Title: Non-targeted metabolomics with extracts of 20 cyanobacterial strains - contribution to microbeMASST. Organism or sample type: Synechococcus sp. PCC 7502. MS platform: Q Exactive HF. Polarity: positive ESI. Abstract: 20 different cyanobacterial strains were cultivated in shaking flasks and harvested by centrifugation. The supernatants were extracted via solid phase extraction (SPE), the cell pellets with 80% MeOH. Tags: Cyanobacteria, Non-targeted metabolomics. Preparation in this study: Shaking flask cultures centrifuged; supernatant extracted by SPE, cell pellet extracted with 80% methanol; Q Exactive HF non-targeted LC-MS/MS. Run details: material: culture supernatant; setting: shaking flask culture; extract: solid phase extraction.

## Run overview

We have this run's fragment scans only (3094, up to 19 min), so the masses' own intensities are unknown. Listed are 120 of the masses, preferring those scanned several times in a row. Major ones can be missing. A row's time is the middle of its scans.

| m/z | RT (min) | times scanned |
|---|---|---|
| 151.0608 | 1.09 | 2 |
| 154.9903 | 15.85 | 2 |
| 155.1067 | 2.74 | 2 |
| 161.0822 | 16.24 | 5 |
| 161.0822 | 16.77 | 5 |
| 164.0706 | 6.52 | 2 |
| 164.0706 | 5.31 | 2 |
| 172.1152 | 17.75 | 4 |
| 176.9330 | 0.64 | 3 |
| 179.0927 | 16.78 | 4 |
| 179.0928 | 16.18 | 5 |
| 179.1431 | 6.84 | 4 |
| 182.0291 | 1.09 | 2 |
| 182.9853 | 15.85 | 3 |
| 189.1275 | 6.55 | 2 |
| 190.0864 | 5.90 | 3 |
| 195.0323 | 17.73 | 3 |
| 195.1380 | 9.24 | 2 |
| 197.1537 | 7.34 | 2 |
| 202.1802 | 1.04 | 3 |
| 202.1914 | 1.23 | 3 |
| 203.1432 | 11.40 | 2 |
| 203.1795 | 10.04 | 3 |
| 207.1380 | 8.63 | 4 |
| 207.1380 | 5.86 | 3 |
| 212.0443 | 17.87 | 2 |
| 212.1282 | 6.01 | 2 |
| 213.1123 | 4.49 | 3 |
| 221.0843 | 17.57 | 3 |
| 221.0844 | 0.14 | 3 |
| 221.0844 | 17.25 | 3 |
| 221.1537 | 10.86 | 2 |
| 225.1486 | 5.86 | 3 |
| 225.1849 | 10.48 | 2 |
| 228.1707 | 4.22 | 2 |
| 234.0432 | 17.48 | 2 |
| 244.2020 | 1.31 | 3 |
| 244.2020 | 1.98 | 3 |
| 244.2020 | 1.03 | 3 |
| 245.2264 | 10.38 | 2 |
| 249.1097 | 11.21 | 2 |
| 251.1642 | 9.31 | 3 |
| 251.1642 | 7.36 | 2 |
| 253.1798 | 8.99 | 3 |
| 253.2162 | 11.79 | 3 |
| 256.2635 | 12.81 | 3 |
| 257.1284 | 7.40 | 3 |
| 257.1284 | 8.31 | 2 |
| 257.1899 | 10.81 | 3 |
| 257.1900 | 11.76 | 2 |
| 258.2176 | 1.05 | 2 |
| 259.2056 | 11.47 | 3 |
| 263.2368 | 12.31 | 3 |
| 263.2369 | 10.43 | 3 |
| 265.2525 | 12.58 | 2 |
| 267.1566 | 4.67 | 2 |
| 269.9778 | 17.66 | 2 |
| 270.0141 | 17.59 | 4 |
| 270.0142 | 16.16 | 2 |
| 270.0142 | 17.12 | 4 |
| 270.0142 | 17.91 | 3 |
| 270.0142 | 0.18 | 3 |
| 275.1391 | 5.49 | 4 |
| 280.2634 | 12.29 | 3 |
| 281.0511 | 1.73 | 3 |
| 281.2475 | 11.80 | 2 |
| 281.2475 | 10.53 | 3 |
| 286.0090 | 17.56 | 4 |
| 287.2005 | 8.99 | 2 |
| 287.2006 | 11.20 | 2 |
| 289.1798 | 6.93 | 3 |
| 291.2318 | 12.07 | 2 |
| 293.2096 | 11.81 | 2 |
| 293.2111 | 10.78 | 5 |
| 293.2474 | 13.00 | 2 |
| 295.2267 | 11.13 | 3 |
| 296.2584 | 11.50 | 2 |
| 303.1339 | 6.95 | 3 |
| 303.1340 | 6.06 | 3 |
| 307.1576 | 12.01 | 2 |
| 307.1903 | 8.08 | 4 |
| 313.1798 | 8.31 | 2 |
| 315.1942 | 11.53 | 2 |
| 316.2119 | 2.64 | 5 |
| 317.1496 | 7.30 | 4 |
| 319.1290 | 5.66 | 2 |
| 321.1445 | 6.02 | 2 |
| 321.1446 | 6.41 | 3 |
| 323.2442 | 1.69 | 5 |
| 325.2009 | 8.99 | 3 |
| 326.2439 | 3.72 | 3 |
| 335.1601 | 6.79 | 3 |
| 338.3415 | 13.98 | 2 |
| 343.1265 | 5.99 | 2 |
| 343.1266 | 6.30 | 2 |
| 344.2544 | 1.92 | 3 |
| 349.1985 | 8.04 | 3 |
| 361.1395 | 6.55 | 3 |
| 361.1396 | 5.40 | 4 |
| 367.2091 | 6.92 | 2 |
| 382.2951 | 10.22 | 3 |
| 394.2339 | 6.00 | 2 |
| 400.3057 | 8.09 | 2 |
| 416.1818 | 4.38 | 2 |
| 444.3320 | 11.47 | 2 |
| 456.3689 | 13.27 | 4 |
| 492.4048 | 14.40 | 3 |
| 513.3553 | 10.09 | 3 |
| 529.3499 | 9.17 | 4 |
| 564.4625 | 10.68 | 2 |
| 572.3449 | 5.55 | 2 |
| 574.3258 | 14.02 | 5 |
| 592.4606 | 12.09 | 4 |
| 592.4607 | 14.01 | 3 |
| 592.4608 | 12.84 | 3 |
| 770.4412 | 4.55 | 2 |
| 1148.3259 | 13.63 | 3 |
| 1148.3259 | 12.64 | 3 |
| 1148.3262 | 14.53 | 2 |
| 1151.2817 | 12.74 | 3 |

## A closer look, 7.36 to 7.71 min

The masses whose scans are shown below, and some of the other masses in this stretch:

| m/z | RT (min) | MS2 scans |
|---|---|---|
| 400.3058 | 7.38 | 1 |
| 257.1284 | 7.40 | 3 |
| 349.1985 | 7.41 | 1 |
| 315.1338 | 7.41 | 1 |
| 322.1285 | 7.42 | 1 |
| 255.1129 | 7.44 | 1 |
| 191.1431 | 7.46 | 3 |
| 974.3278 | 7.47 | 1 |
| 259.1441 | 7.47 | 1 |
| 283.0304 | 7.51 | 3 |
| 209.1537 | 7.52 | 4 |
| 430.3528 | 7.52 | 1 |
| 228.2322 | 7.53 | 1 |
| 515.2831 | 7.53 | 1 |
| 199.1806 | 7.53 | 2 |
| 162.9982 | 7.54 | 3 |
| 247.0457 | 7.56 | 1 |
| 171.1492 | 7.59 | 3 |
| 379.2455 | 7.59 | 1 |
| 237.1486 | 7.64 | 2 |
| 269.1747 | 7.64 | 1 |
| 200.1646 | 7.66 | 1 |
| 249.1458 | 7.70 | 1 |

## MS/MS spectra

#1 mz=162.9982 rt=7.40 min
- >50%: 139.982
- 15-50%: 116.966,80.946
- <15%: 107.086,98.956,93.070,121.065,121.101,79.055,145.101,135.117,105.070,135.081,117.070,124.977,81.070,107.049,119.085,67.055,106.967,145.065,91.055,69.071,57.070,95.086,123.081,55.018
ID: Likely inorganic or metal-containing ion. This scan alone may not settle the call. Confidence 0.78.

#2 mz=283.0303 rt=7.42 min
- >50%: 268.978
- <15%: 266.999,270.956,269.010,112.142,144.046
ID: Likely inorganic or metal-containing ion. Confidence 0.80.

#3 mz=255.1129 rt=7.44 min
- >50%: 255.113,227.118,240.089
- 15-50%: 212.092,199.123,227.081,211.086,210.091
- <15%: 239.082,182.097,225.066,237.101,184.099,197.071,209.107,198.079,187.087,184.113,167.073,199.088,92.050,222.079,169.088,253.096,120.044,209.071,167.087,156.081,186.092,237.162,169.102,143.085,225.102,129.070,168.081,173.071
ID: C15H15N2O2+; most likely C15H14N2O2 as [M+H]+. No structure assigned. Confidence 0.90.
Peak assignments: 255.113 C15H15N2O2+ (precursor); 240.089 C14H12N2O2+•; 239.082 C14H11N2O2+ (CH4 lost); 227.118 C14H15N2O+ (CO lost); 227.081 C13H11N2O2+ (C2H4 lost); 225.066 C13H9N2O2+ (C2H6 lost); 210.091 C14H12NO+ (CH3NO lost); 209.107 C14H13N2+ (CH2O2 lost); 209.071 C13H9N2O+ (C2H6O lost); 199.123 C13H15N2+ (C2O2 lost); 199.088 C12H11N2O+ (C3H4O lost); 197.071 C12H9N2O+ (C3H6O lost); 187.087 C11H11N2O+ (C4H4O lost); 186.092 C12H12NO+ (C3H3NO lost); 184.113 C13H14N+ (C2HNO2 lost); 182.097 C13H12N+ (C2H3NO2 lost); 167.087 C13H11+ (C2H4N2O2 lost); 156.081 C11H10N+ (C4H5NO2 lost); 120.044 C7H6NO+; 92.050 C6H6N+

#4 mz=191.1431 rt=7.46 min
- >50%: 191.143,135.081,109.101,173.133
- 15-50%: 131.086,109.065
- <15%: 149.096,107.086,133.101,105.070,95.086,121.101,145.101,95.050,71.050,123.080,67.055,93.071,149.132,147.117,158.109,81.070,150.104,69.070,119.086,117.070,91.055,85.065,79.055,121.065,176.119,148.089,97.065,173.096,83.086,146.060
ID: Ion formula C13H19O+; adduct and structure open. Confidence 1.00.
Peak assignments: 191.143 C13H19O+ (precursor); 173.133 C13H17+ (H2O lost); 149.132 C11H17+ (C2H2O lost); 149.096 C10H13O+ (C3H6 lost); 147.117 C11H15+ (C2H4O lost); 145.101 C11H13+ (C2H6O lost); 135.081 C9H11O+ (C4H8 lost); 133.101 C10H13+ (C3H6O lost); 131.086 C10H11+ (C3H8O lost); 123.080 C8H11O+ (C5H8 lost); 121.101 C9H13+ (C4H6O lost); 119.086 C9H11+ (C4H8O lost); 117.070 C9H9+ (C4H10O lost); 109.101 C8H13+ (C5H6O lost); 109.065 C7H9O+ (C6H10 lost); 107.086 C8H11+ (C5H8O lost); 105.070 C8H9+ (C5H10O lost); 95.086 C7H11+ (C6H8O lost); 95.050 C6H7O+ (C7H12 lost); 93.071 C7H9+ (C6H10O lost); 91.055 C7H7+; 85.065 C5H9O+; 81.070 C6H9+; 79.055 C6H7+; 71.050 C4H7O+; 69.070 C5H9+; 67.055 C5H7+

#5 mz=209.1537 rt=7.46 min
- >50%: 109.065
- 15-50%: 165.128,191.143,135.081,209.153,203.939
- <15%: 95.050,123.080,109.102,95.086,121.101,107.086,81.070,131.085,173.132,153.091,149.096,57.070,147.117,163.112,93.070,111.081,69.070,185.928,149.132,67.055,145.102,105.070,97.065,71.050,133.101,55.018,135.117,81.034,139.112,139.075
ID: Ion formula C13H21O2+; adduct and structure open. Confidence 1.00.
Peak assignments: 209.153 C13H21O2+ (precursor); 191.143 C13H19O+ (H2O lost); 173.132 C13H17+ (2 H2O lost); 165.128 C11H17O+ (C2H4O lost); 163.112 C11H15O+ (C2H6O lost); 153.091 C9H13O2+ (C4H8 lost); 149.096 C10H13O+ (C3H8O lost); 147.117 C11H15+ (C2H6O2 lost); 135.081 C9H11O+ (C4H10O lost); 131.085 C10H11+; 123.080 C8H11O+ (C5H10O lost); 121.101 C9H13+ (C4H8O2 lost); 109.102 C8H13+; 109.065 C7H9O+; 107.086 C8H11+; 95.086 C7H11+; 95.050 C6H7O+; 81.070 C6H9+; 57.070 C4H9+

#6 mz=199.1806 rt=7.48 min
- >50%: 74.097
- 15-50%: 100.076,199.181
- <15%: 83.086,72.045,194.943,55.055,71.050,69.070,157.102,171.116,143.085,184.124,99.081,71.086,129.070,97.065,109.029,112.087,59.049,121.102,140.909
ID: C11H23N2O+; most likely C11H22N2O as [M+H]+. No structure assigned. Confidence 0.94.
Peak assignments: 199.181 C11H23N2O+ (precursor); 100.076 C5H10NO+ (C6H13N lost); 83.086 C6H11+; 74.097 C4H12N+; 72.045 C3H6NO+; 71.050 C4H7O+; 55.055 C4H7+
Chance of each structure for C11H22N2O [M+H]+: 3-cyclohexyl-1,1-diethylurea, CCN(CC)C(=O)NC1CCCCC1: 0.20; not listed: 0.80

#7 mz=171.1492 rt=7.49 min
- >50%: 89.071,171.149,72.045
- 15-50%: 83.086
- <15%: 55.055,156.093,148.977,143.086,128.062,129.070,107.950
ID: C9H19N2O+; most likely C9H18N2O as [M+H]+. No structure assigned. Confidence 0.90.
Peak assignments: 171.149 C9H19N2O+ (precursor); 89.071 C3H9N2O+ (C6H10 lost); 83.086 C6H11+ (C3H8N2O lost); 72.045 C3H6NO+ (C6H13N lost); 55.055 C4H7+
Chance of each structure for C9H18N2O [M+H]+: 3-Cyclohexyl-1,1-dimethylurea, CN(C)C(=O)NC1CCCCC1: 0.28; not listed: 0.72

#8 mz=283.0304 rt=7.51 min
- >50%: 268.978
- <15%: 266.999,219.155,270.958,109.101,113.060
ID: Likely inorganic or metal-containing ion. Confidence 0.80.

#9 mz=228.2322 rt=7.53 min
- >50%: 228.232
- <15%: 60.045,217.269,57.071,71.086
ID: C14H30NO+; most likely C14H29NO as [M+H]+. No structure assigned. Confidence 0.85.
Peak assignments: 228.232 C14H30NO+ (precursor); 71.086 C5H11+; 60.045 C2H6NO+; 57.071 C4H9+
Chance of each structure for C14H29NO [M+H]+: Tetradecanamide, CCCCCCCCCCCCCC(N)=O: 0.36; not listed: 0.64

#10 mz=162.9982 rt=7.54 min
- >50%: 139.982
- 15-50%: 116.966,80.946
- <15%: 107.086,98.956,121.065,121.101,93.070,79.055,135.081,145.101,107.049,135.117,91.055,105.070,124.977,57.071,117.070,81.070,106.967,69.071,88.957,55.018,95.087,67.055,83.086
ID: Likely inorganic or metal-containing ion. This scan alone may not settle the call. Confidence 0.78.

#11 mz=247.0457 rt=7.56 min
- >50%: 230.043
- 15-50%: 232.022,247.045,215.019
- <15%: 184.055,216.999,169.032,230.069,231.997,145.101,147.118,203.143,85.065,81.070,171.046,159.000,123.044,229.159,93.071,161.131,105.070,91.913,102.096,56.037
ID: C10H15O3S2+; most likely C10H14O3S2 as [M+H]+. No structure assigned. Confidence 0.95. Likely class: Benzene and substituted derivatives.
Peak assignments: 247.045 C10H15O3S2+ (precursor); 232.022 C9H12O3S2+•; 230.043 C10H14O2S2+•; 216.999 C8H9O3S2+ (C2H6 lost); 215.019 C9H11O2S2+ (CH4O lost); 169.032 C8H9O2S+ (C2H6OS lost)
Chance of each structure for C10H14O3S2 [M+H]+: COc1cc([S+](C)[O-])c(OC)cc1SC (in silico): 0.22; not listed: 0.78

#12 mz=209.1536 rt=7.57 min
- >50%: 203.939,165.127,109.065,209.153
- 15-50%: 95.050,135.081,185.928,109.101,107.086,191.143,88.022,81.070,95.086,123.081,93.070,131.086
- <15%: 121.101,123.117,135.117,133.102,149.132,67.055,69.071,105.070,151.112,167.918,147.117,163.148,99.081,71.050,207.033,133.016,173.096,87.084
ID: Ion formula C13H21O2+; adduct and structure open. Confidence 0.99.
Peak assignments: 209.153 C13H21O2+ (precursor); 191.143 C13H19O+ (H2O lost); 165.127 C11H17O+ (C2H4O lost); 163.148 C12H19+ (CH2O2 lost); 151.112 C10H15O+ (C3H6O lost); 149.132 C11H17+ (C2H4O2 lost); 147.117 C11H15+ (C2H6O2 lost); 135.117 C10H15+ (C3H6O2 lost); 135.081 C9H11O+ (C4H10O lost); 133.102 C10H13+ (C3H8O2 lost); 131.086 C10H11+; 123.117 C9H15+ (C4H6O2 lost); 123.081 C8H11O+ (C5H10O lost); 121.101 C9H13+ (C4H8O2 lost); 109.101 C8H13+; 109.065 C7H9O+; 107.086 C8H11+; 105.070 C8H9+; 99.081 C6H11O+; 95.086 C7H11+; 95.050 C6H7O+; 93.070 C7H9+; 81.070 C6H9+; 71.050 C4H7O+; 69.071 C5H9+; 67.055 C5H7+

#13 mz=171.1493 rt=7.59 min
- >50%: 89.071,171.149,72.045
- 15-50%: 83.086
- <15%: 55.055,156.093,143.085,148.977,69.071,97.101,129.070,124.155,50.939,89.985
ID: C9H19N2O+; most likely C9H18N2O as [M+H]+. No structure assigned. Confidence 0.90.
Peak assignments: 171.149 C9H19N2O+ (precursor); 89.071 C3H9N2O+ (C6H10 lost); 83.086 C6H11+ (C3H8N2O lost); 72.045 C3H6NO+ (C6H13N lost); 55.055 C4H7+
Chance of each structure for C9H18N2O [M+H]+: 3-Cyclohexyl-1,1-dimethylurea, CN(C)C(=O)NC1CCCCC1: 0.28; not listed: 0.72

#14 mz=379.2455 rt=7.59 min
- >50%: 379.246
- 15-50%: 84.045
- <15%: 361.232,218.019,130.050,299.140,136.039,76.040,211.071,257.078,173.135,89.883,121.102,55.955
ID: Ion formula probably C20H36NaO5+. This ion alone may not settle the call.

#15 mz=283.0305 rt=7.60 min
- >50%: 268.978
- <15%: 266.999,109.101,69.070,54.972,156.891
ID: Likely inorganic or metal-containing ion. This scan alone may not settle the call. Confidence 0.78.

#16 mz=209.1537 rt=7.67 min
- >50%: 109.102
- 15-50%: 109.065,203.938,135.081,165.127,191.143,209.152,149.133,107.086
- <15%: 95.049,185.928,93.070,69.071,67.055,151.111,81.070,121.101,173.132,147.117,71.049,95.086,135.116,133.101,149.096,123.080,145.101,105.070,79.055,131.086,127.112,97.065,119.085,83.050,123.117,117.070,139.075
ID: C13H21O2+; most likely C13H20O2 as [M+H]+. No structure assigned. Confidence 0.79.
Peak assignments: 209.152 C13H21O2+ (precursor); 191.143 C13H19O+ (H2O lost); 173.132 C13H17+ (2 H2O lost); 165.127 C11H17O+ (C2H4O lost); 151.111 C10H15O+ (C3H6O lost); 149.133 C11H17+ (C2H4O2 lost); 149.096 C10H13O+ (C3H8O lost); 147.117 C11H15+ (C2H6O2 lost); 145.101 C11H13+; 135.116 C10H15+ (C3H6O2 lost); 135.081 C9H11O+ (C4H10O lost); 133.101 C10H13+ (C3H8O2 lost); 131.086 C10H11+; 127.112 C8H15O+ (C5H6O lost); 123.080 C8H11O+ (C5H10O lost); 121.101 C9H13+ (C4H8O2 lost); 109.102 C8H13+; 109.065 C7H9O+; 107.086 C8H11+; 105.070 C8H9+; 95.086 C7H11+; 95.049 C6H7O+; 93.070 C7H9+; 81.070 C6H9+; 79.055 C6H7+; 71.049 C4H7O+; 69.071 C5H9+; 67.055 C5H7+

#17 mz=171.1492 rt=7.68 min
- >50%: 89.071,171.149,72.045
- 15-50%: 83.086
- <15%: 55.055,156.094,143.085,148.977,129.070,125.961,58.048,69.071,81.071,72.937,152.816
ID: C9H19N2O+; most likely C9H18N2O as [M+H]+. No structure assigned. Confidence 0.90.
Peak assignments: 171.149 C9H19N2O+ (precursor); 89.071 C3H9N2O+ (C6H10 lost); 83.086 C6H11+ (C3H8N2O lost); 72.045 C3H6NO+ (C6H13N lost); 55.055 C4H7+
Chance of each structure for C9H18N2O [M+H]+: 3-Cyclohexyl-1,1-dimethylurea, CN(C)C(=O)NC1CCCCC1: 0.28; not listed: 0.72

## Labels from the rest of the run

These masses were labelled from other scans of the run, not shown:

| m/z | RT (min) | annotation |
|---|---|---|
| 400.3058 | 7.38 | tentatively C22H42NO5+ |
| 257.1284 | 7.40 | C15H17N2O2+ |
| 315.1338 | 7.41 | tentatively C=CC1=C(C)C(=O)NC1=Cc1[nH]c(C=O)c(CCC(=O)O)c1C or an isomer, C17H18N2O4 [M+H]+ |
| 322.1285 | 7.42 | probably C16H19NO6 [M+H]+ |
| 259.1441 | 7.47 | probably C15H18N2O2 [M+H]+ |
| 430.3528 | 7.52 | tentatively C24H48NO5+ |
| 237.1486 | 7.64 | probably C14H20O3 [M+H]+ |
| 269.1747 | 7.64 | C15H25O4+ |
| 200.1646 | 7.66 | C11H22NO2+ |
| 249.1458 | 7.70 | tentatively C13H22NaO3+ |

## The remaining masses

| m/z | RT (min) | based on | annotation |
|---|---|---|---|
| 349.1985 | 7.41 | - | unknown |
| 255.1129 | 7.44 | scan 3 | probably C15H14N2O2 [M+H]+ |
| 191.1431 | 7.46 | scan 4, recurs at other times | C13H19O+ (perhaps background, or a peak's tail) |
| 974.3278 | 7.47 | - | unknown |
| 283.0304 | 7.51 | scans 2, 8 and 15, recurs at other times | probably an inorganic or metal-containing ion (perhaps background, or a peak's tail) |
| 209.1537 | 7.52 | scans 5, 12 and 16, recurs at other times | probably C13H20O2 [M+H]+ (perhaps background, or a peak's tail) |
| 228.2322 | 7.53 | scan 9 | probably C14H29NO [M+H]+ |
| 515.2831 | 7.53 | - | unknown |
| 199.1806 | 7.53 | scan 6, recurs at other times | probably C11H22N2O [M+H]+ (perhaps background, or a peak's tail) |
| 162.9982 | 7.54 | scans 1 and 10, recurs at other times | probably an inorganic or metal-containing ion (perhaps background, or a peak's tail) |
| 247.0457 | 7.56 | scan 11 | probably C10H14O3S2 [M+H]+ |
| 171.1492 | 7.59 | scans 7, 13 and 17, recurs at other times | probably C9H18N2O [M+H]+ (perhaps background, or a peak's tail) |
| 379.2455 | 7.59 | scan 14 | tentatively C20H36NaO5+ |